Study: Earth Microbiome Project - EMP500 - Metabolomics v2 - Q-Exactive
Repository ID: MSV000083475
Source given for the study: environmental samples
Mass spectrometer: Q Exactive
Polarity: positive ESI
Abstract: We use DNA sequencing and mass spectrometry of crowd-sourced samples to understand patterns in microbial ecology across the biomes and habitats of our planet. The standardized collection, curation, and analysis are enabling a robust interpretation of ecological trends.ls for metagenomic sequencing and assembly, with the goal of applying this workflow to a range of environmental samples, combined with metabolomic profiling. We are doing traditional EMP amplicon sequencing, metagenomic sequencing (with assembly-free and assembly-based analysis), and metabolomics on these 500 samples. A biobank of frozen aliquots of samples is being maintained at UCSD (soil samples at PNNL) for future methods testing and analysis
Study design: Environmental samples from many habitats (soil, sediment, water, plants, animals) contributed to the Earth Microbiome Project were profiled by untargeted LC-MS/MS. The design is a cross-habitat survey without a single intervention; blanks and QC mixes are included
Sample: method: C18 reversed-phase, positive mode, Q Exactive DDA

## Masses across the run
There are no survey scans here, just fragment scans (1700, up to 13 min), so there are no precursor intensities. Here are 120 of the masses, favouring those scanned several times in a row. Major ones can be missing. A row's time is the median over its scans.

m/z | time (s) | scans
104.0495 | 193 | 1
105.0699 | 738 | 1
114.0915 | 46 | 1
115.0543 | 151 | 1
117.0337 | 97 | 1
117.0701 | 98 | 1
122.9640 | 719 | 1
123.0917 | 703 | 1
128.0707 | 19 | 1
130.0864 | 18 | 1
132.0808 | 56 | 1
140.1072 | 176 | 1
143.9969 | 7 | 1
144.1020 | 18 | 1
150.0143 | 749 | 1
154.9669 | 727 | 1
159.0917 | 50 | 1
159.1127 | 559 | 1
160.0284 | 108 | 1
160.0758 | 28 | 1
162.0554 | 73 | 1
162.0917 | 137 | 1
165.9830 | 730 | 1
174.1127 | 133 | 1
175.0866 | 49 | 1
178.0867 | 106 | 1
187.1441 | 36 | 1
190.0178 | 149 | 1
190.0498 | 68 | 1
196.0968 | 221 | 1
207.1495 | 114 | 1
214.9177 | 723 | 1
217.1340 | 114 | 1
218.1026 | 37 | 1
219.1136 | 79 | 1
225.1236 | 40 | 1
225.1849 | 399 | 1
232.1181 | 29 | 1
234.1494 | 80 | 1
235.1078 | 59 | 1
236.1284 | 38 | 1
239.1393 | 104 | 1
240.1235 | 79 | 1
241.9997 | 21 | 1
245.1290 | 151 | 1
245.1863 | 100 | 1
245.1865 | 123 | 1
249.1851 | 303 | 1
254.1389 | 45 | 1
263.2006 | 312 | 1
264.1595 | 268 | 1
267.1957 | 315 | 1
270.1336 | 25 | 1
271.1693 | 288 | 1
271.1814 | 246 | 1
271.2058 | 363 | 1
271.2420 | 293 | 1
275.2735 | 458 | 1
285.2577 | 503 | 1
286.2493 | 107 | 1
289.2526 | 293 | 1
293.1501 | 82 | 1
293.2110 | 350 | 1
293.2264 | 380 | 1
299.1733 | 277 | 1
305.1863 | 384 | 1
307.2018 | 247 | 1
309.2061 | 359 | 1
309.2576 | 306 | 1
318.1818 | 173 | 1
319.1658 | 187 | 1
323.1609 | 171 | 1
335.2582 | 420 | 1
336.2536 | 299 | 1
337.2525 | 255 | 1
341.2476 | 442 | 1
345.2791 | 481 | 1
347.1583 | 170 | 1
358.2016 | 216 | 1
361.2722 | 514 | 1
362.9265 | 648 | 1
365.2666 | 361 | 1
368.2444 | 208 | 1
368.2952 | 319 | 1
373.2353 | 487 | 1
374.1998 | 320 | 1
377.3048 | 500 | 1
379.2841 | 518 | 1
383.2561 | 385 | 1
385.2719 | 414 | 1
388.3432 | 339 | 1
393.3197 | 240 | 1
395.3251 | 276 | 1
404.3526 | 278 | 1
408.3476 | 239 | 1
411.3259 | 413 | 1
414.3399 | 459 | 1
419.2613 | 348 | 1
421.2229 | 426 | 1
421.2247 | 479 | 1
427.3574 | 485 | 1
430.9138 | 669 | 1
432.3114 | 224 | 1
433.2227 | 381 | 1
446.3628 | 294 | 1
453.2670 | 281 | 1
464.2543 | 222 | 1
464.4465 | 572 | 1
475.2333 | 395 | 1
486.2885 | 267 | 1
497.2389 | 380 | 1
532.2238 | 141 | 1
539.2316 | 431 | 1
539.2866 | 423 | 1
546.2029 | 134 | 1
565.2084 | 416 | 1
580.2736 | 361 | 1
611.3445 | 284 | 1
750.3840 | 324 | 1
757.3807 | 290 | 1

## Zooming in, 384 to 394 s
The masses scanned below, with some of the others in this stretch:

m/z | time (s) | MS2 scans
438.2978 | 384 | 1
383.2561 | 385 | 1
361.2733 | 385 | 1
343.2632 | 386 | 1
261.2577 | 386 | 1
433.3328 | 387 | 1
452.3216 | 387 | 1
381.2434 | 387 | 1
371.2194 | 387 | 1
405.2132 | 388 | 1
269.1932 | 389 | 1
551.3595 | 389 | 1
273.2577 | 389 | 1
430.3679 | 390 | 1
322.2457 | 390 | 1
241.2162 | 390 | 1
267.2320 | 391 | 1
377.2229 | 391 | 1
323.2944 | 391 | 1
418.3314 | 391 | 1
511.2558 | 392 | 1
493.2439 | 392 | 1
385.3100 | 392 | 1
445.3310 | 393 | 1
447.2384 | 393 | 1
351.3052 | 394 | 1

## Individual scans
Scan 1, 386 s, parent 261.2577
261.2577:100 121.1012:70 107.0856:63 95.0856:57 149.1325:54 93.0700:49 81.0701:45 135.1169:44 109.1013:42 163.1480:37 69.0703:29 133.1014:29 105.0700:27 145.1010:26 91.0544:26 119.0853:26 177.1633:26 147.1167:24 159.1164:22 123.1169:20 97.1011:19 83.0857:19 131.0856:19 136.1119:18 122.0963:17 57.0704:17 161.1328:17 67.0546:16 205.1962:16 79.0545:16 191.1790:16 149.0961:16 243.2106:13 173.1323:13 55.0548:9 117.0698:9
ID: Composition C19H33+; not identified further.
Peak formulas, by exact mass:
- 55.0548: C4H7+
- 57.0704: C4H9+
- 67.0546: C5H7+
- 69.0703: C5H9+
- 79.0545: C6H7+
- 81.0701: C6H9+
- 83.0857: C6H11+
- 91.0544: C7H7+
- 93.0700: C7H9+
- 95.0856: C7H11+
- 97.1011: C7H13+
- 105.0700: C8H9+
- 107.0856: C8H11+
- 109.1013: C8H13+
- 119.0853: C9H11+
- 123.1169: C9H15+
- 133.1014: C10H13+
- 135.1169: C10H15+
- 147.1167: C11H15+
- 149.1325: C11H17+
- 161.1328: C12H17+
- 163.1480: C12H19+ (C7H14 lost)
- 177.1633: C13H21+ (C6H12 lost)
- 191.1790: C14H23+ (C5H10 lost)
- 261.2577: C19H33+ precursor

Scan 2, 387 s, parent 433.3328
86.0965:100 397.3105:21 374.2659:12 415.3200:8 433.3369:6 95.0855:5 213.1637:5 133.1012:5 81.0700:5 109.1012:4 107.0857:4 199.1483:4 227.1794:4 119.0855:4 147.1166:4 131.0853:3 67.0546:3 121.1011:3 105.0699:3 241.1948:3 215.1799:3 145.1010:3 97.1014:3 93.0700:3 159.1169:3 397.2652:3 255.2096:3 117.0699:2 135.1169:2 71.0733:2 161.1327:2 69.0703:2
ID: Mass differences fit 2 H2O to 397.3105. Small ions: 133.1012 C10H13+, 95.0855 C7H11+, 86.0965 C5H12N+. Commonly read as 86.0965 (leucine or isoleucine immonium), though other structures fit. Tentative formulas, best first: C28H41N4+ 0.12. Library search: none.

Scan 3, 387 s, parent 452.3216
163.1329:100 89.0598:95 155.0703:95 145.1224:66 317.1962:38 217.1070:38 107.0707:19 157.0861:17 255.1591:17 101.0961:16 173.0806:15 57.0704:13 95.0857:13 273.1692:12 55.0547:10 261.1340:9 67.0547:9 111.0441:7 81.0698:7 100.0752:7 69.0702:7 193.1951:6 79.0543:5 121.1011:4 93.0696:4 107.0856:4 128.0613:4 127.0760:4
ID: Likely Bis[2-(2-butoxyethoxy)ethyl] hexandioate, CCCCOCCOCCOC(=O)CCCCC(=O)OCCOCCOCCCC (C22H42O8, [M+NH4]+).
Structure candidates for C22H42O8 [M+NH4]+, most likely first:
- Bis[2-(2-butoxyethoxy)ethyl] hexandioate, CCCCOCCOCCOC(=O)CCCCC(=O)OCCOCCOCCCC (70%)
- bis[2-(2-butoxyethoxy)ethyl] 2-propylpropanedioate, CCCCOCCOCCOC(=O)C(CCC)C(=O)OCCOCCOCCCC (3%)
- none of these (27%)
Peak formulas, by exact mass:
- 55.0547: C4H7+
- 57.0704: C4H9+
- 67.0547: C5H7+
- 69.0702: C5H9+
- 79.0543: C6H7+
- 81.0698: C6H9+
- 89.0598: C4H9O2+
- 93.0696: C7H9+
- 95.0857: C7H11+
- 101.0961: C6H13O+
- 107.0707: C4H11O3+
- 107.0856: C8H11+
- 111.0441: C6H7O2+
- 145.1224: C8H17O2+
- 155.0703: C8H11O3+
- 157.0861: C8H13O3+
- 163.1329: C8H19O3+
- 173.0806: C8H13O4+
- 193.1951: C14H25+
- 217.1070: C10H17O5+

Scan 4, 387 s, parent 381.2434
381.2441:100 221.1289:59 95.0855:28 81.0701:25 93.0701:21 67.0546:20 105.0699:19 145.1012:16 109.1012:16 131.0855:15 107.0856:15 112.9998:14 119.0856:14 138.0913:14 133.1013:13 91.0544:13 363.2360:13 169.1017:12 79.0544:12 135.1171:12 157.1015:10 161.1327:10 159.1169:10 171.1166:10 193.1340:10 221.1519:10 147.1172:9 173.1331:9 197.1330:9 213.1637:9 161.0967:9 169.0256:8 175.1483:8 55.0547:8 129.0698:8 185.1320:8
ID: Small ions: 171.1166 C13H15+, 169.1017 C13H13+, 161.1327 C12H17+, 159.1169 C12H15+, 157.1015 C12H13+, 147.1172 C11H15+, 145.1012 C11H13+, 138.0913 C8H12NO+, 135.1171 C10H15+, 133.1013 C10H13+, 131.0855 C10H11+, 129.0698 C10H9+, 119.0856 C9H11+, 109.1012 C8H13+, 107.0856 C8H11+, 105.0699 C8H9+, 95.0855 C7H11+, 93.0701 C7H9+, 91.0544 C7H7+, 81.0701 C6H9+, 79.0544 C6H7+, 67.0546 C5H7+, 55.0547 C4H7+. Commonly read as 91.0544 (benzyl or tropylium), though other structures fit. No confident formula. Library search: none.

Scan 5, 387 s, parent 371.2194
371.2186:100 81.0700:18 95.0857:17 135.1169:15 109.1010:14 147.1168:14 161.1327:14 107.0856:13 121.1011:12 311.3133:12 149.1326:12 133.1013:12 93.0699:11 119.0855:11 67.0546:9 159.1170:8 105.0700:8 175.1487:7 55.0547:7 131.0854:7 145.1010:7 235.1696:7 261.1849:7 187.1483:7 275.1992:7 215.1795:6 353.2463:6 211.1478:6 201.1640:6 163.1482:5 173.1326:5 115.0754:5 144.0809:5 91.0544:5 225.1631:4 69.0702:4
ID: Likely formula C21H32O4 ([M+Na]+, ion C21H32NaO4+).
Peak formulas, by exact mass:
- 55.0547: C4H7+
- 67.0546: C5H7+
- 69.0702: C5H9+
- 81.0700: C6H9+
- 91.0544: C7H7+
- 93.0699: C7H9+
- 95.0857: C7H11+
- 105.0700: C8H9+
- 107.0856: C8H11+
- 109.1010: C8H13+
- 115.0754: C6H11O2+
- 119.0855: C9H11+
- 131.0854: C10H11+
- 133.1013: C10H13+
- 135.1169: C10H15+
- 145.1010: C11H13+
- 147.1168: C11H15+
- 149.1326: C11H17+
- 159.1170: C12H15+
- 161.1327: C12H17+
- 163.1482: C12H19+
- 173.1326: C13H17+
- 175.1487: C13H19+
- 187.1483: C14H19+
- 201.1640: C15H21+
- 211.1478: C16H19+
- 215.1795: C16H23+
- 225.1631: C17H21+
- 235.1696: C15H23O2+
- 261.1849: C17H25O2+
- 275.1992: C16H28NaO2+ (C5H4O2 lost)
- 371.2186: C21H32NaO4+ precursor

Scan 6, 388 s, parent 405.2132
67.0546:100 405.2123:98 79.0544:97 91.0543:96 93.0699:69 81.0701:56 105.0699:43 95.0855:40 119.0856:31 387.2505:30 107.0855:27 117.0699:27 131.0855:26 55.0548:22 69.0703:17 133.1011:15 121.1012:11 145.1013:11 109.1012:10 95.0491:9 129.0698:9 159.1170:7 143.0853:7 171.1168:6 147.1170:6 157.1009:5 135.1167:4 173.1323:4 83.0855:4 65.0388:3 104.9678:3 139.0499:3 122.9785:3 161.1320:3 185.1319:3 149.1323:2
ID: Small ions: 171.1168 C13H15+, 159.1170 C12H15+, 157.1009 C12H13+, 147.1170 C11H15+, 145.1013 C11H13+, 143.0853 C11H11+, 133.1011 C10H13+, 131.0855 C10H11+, 129.0698 C10H9+, 119.0856 C9H11+, 117.0699 C9H9+, 109.1012 C8H13+, 107.0855 C8H11+, 105.0699 C8H9+, 95.0855 C7H11+, 95.0491 C6H7O+, 93.0699 C7H9+, 91.0543 C7H7+, 81.0701 C6H9+, 79.0544 C6H7+, 69.0703 C5H9+, 67.0546 C5H7+, 55.0548 C4H7+. Commonly read as 91.0543 (benzyl or tropylium), though other structures fit. Tentative formulas, best first: C19H33O9+ 0.28. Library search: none.

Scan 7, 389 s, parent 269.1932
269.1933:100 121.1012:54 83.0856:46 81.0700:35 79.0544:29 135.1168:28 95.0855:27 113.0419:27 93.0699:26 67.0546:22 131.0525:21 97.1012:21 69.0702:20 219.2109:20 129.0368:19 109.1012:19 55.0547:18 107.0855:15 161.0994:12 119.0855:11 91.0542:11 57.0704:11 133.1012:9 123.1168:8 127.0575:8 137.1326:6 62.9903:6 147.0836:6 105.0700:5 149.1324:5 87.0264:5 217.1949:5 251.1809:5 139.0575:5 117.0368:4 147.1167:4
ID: Ion formula probably C16H29OS+.
Peak formulas, by exact mass:
- 55.0547: C4H7+
- 57.0704: C4H9+
- 62.9903: CH3OS+
- 67.0546: C5H7+
- 69.0702: C5H9+
- 79.0544: C6H7+
- 81.0700: C6H9+
- 83.0856: C6H11+
- 87.0264: C4H7S+
- 91.0542: C7H7+
- 93.0699: C7H9+
- 95.0855: C7H11+
- 97.1012: C7H13+
- 105.0700: C8H9+
- 107.0855: C8H11+
- 109.1012: C8H13+
- 113.0419: C6H9S+
- 117.0368: C5H9OS+
- 119.0855: C9H11+
- 123.1168: C9H15+
- 127.0575: C7H11S+
- 129.0368: C6H9OS+
- 131.0525: C6H11OS+
- 133.1012: C10H13+
- 135.1168: C10H15+
- 137.1326: C10H17+
- 139.0575: C8H11S+
- 147.0836: C7H15OS+
- 147.1167: C11H15+
- 149.1324: C11H17+
- 161.0994: C8H17OS+
- 217.1949: C16H25+
- 219.2109: C16H27+ (H2OS lost)
- 269.1933: C16H29OS+ precursor

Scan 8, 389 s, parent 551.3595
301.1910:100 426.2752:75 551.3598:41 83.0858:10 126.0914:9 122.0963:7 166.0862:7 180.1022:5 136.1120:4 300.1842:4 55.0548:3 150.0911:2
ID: Ion formula probably C32H47N4O4+.
Peak formulas, by exact mass:
- 83.0858: C6H11+
- 122.0963: C8H12N+
- 126.0914: C7H12NO+
- 166.0862: C9H12NO2+
- 180.1022: C10H14NO2+
- 301.1910: C18H25N2O2+
- 426.2752: C25H36N3O3+
- 551.3598: C32H47N4O4+ precursor

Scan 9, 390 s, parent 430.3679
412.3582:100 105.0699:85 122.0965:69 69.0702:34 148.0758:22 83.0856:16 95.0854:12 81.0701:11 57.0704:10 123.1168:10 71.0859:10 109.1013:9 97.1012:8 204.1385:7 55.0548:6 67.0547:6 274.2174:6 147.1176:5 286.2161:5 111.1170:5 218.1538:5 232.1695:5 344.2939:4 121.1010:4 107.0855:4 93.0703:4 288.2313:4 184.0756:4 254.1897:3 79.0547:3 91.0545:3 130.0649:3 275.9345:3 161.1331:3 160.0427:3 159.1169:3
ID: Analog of 3-hydroxyoctadecanoyl phenethylamine (CCCCCCCCCCCCCCCC(O)CC(=O)NCCc1ccccc1); mass difference +26.0157, +C2H2. Likely C28H47NO2, observed as [M+H]+. Reads as C2H2 more (two carbons and a double bond). Treat the relationship as a lead only.
Peak formulas, by exact mass:
- 55.0548: C4H7+
- 57.0704: C4H9+
- 67.0547: C5H7+
- 69.0702: C5H9+
- 71.0859: C5H11+
- 81.0701: C6H9+
- 83.0856: C6H11+
- 93.0703: C7H9+
- 95.0854: C7H11+
- 97.1012: C7H13+
- 105.0699: C8H9+
- 107.0855: C8H11+
- 109.1013: C8H13+
- 111.1170: C8H15+
- 122.0965: C8H12N+
- 123.1168: C9H15+
- 130.0649: C9H8N+
- 147.1176: C11H15+
- 148.0758: C9H10NO+
- 161.1331: C12H17+
- 204.1385: C13H18NO+
- 218.1538: C14H20NO+
- 232.1695: C15H22NO+
- 412.3582: C28H46NO+ (H2O lost)

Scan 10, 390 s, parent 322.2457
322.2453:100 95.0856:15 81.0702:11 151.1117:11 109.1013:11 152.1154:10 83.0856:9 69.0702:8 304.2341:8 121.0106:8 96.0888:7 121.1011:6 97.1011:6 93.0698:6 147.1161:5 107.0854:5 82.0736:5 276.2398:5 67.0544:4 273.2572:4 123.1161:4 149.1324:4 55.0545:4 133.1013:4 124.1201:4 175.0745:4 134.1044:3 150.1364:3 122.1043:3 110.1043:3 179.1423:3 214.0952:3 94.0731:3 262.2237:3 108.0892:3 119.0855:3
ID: Composition C20H33O3+; not identified further. What was isolated is the M+1 isotope of that ion.

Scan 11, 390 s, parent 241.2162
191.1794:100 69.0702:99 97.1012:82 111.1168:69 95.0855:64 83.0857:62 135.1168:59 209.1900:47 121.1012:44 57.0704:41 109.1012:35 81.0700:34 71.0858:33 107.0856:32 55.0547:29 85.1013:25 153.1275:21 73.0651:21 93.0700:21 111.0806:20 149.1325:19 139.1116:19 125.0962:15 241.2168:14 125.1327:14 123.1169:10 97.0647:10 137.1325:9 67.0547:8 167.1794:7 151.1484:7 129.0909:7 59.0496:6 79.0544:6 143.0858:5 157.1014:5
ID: Likely formula C15H28O2 ([M+H]+, ion C15H29O2+).
Peak formulas, by exact mass:
- 55.0547: C4H7+
- 57.0704: C4H9+
- 59.0496: C3H7O+
- 67.0547: C5H7+
- 69.0702: C5H9+
- 71.0858: C5H11+
- 73.0651: C4H9O+
- 79.0544: C6H7+
- 81.0700: C6H9+
- 83.0857: C6H11+
- 85.1013: C6H13+
- 93.0700: C7H9+
- 95.0855: C7H11+
- 97.0647: C6H9O+
- 97.1012: C7H13+
- 107.0856: C8H11+
- 109.1012: C8H13+
- 111.0806: C7H11O+
- 111.1168: C8H15+
- 123.1169: C9H15+
- 125.0962: C8H13O+
- 125.1327: C9H17+
- 129.0909: C7H13O2+
- 137.1325: C10H17+
- 139.1116: C9H15O+
- 151.1484: C11H19+ (C4H10O2 lost)
- 153.1275: C10H17O+ (C5H12O lost)
- 167.1794: C12H23+ (C3H6O2 lost)
- 191.1794: C14H23+
- 209.1900: C14H25O+ (CH4O lost)
- 241.2168: C15H29O2+ precursor

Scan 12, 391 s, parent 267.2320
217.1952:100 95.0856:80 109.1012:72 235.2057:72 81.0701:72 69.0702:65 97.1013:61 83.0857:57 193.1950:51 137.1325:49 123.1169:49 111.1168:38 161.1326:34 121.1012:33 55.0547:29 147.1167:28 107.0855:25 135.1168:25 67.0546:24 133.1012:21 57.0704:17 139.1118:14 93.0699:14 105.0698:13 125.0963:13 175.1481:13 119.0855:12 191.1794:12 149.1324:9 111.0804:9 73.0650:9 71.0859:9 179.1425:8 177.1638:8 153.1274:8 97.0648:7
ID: Tentatively the lipid FA 16:1;O methyl ester (C17H32O3, [M+H-H2O]+).
Peak formulas, by exact mass:
- 55.0547: C4H7+
- 57.0704: C4H9+
- 67.0546: C5H7+
- 69.0702: C5H9+
- 71.0859: C5H11+
- 73.0650: C4H9O+
- 81.0701: C6H9+
- 83.0857: C6H11+
- 93.0699: C7H9+
- 95.0856: C7H11+
- 97.0648: C6H9O+
- 97.1013: C7H13+
- 105.0698: C8H9+
- 107.0855: C8H11+
- 109.1012: C8H13+
- 111.0804: C7H11O+
- 111.1168: C8H15+
- 119.0855: C9H11+
- 123.1169: C9H15+
- 125.0963: C8H13O+
- 133.1012: C10H13+
- 135.1168: C10H15+
- 137.1325: C10H17+
- 139.1118: C9H15O+
- 149.1324: C11H17+
- 153.1274: C10H17O+
- 177.1638: C13H21+ (C4H10O2 lost)
- 179.1425: C12H19O+ (C5H12O lost)
- 191.1794: C14H23+ (C3H8O2 lost)
- 193.1950: C14H25+ (C3H6O2 lost)
- 217.1952: C16H25+
- 235.2057: C16H27O+ (CH4O lost)

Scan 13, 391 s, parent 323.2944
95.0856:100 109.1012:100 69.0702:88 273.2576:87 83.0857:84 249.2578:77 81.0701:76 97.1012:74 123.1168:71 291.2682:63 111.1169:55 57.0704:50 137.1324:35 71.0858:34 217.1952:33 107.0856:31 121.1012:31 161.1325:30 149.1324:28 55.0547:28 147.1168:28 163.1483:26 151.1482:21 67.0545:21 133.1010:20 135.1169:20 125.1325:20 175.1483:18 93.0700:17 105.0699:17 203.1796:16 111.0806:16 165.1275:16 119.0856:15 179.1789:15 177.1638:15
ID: Tentatively the lipid FA 20:1;O methyl ester (C21H40O3, [M+H-H2O]+).
Peak formulas, by exact mass:
- 55.0547: C4H7+
- 57.0704: C4H9+
- 67.0545: C5H7+
- 69.0702: C5H9+
- 71.0858: C5H11+
- 81.0701: C6H9+
- 83.0857: C6H11+
- 93.0700: C7H9+
- 95.0856: C7H11+
- 97.1012: C7H13+
- 105.0699: C8H9+
- 107.0856: C8H11+
- 109.1012: C8H13+
- 111.0806: C7H11O+
- 111.1169: C8H15+
- 119.0856: C9H11+
- 123.1168: C9H15+
- 125.1325: C9H17+
- 133.1010: C10H13+
- 135.1169: C10H15+
- 137.1324: C10H17+
- 147.1168: C11H15+
- 149.1324: C11H17+
- 151.1482: C11H19+
- 161.1325: C12H17+
- 163.1483: C12H19+
- 165.1275: C11H17O+
- 175.1483: C13H19+
- 177.1638: C13H21+
- 179.1789: C13H23+
- 249.2578: C18H33+ (C3H6O2 lost)
- 273.2576: C20H33+
- 291.2682: C20H35O+ (CH4O lost)

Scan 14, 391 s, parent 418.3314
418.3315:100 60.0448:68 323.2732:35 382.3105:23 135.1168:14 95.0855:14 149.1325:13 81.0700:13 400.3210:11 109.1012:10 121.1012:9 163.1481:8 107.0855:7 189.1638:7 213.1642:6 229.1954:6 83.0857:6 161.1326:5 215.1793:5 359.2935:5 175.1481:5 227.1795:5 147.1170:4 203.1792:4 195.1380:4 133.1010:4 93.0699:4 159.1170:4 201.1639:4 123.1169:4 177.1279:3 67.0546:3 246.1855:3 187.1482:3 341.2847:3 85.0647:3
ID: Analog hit: Lithocholyl Ethanolamine | CC(CCC(=O)NCCO)C1CCC2C3CCC4CC(O)CCC4(C)C3CCC12C | [M+H]+ | delta -2.0157 | -H2. Formula C26H43NO3, [M+H]+. Likely change: two fewer hydrogens (one more ring or double bond). The scaffold is a hypothesis.
Peak formulas, by exact mass:
- 60.0448: C2H6NO+
- 67.0546: C5H7+
- 81.0700: C6H9+
- 83.0857: C6H11+
- 85.0647: C5H9O+
- 93.0699: C7H9+
- 95.0855: C7H11+
- 107.0855: C8H11+
- 109.1012: C8H13+
- 123.1169: C9H15+
- 133.1010: C10H13+
- 135.1168: C10H15+
- 147.1170: C11H15+
- 149.1325: C11H17+
- 159.1170: C12H15+
- 161.1326: C12H17+
- 163.1481: C12H19+
- 175.1481: C13H19+
- 177.1279: C12H17O+
- 187.1482: C14H19+
- 189.1638: C14H21+
- 201.1639: C15H21+
- 203.1792: C15H23+
- 213.1642: C16H21+
- 215.1793: C16H23+
- 227.1795: C17H23+
- 229.1954: C17H25+
- 323.2732: C24H35+
- 341.2847: C24H37O+ (C2H7NO2 lost)
- 400.3210: C26H42NO2+ (H2O lost)
- 418.3315: C26H44NO3+ precursor

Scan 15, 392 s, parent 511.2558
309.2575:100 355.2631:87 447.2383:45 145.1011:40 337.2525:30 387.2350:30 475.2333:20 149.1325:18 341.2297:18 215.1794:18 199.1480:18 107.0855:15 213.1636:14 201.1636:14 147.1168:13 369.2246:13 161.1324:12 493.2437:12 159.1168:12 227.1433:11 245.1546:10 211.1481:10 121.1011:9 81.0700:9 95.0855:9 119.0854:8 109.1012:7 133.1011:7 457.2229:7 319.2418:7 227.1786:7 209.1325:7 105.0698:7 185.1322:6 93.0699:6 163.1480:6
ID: Small ions: 163.1480 C12H19+, 161.1324 C12H17+, 159.1168 C12H15+, 149.1325 C11H17+, 147.1168 C11H15+, 145.1011 C11H13+, 133.1011 C10H13+, 119.0854 C9H11+, 109.1012 C8H13+, 107.0855 C8H11+, 105.0698 C8H9+, 95.0855 C7H11+, 93.0699 C7H9+, 81.0700 C6H9+. Tentative formulas, best first: C27H43O5S2+ 0.13. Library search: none.

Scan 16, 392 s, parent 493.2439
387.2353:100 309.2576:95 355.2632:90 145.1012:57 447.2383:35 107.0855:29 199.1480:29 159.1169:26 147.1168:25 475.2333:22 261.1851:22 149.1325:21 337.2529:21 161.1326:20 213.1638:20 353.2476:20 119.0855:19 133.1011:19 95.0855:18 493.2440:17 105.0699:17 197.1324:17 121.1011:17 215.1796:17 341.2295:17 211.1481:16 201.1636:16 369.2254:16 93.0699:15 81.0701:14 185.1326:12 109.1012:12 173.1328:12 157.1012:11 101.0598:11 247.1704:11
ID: Mass differences fit H2O to 475.2333, CH2O2 to 447.2383. Small ions: 173.1328 C13H17+, 161.1326 C12H17+, 159.1169 C12H15+, 157.1012 C12H13+, 149.1325 C11H17+, 147.1168 C11H15+, 145.1012 C11H13+, 133.1011 C10H13+, 119.0855 C9H11+, 109.1012 C8H13+, 107.0855 C8H11+, 105.0699 C8H9+, 101.0598 C5H9O2+, 95.0855 C7H11+, 93.0699 C7H9+, 81.0701 C6H9+. Tentative formulas, best first: C27H41O4S2+ 0.10. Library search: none.

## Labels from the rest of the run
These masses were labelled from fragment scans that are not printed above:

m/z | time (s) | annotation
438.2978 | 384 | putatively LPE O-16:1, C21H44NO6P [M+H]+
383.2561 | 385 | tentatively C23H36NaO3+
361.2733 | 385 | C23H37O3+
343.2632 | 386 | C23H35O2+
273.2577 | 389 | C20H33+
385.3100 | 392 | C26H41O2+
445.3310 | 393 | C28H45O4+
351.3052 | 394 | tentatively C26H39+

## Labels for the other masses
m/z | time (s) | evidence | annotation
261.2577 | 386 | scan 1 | C19H33+
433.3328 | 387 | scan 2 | not assigned
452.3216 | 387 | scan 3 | likely Bis[2-(2-butoxyethoxy)ethyl] hexandioate, C22H42O8 [M+NH4]+, usually a lab contaminant
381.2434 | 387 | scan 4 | not assigned
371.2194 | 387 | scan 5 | probably C21H32O4 [M+Na]+
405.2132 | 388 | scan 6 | not assigned
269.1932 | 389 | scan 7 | tentatively C16H29OS+
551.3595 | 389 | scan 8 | tentatively C32H47N4O4+
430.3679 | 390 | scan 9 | probably C28H47NO2 [M+H]+
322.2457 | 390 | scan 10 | perhaps an isotope peak of C20H33O3+
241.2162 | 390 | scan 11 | probably C15H28O2 [M+H]+
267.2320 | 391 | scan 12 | tentatively FA 16:1;O methyl ester, C17H32O3 [M+H-H2O]+
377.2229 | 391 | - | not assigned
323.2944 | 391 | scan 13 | tentatively FA 20:1;O methyl ester, C21H40O3 [M+H-H2O]+
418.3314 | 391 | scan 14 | probably C26H43NO3 [M+H]+
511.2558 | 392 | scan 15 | not assigned
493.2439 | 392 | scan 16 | not assigned
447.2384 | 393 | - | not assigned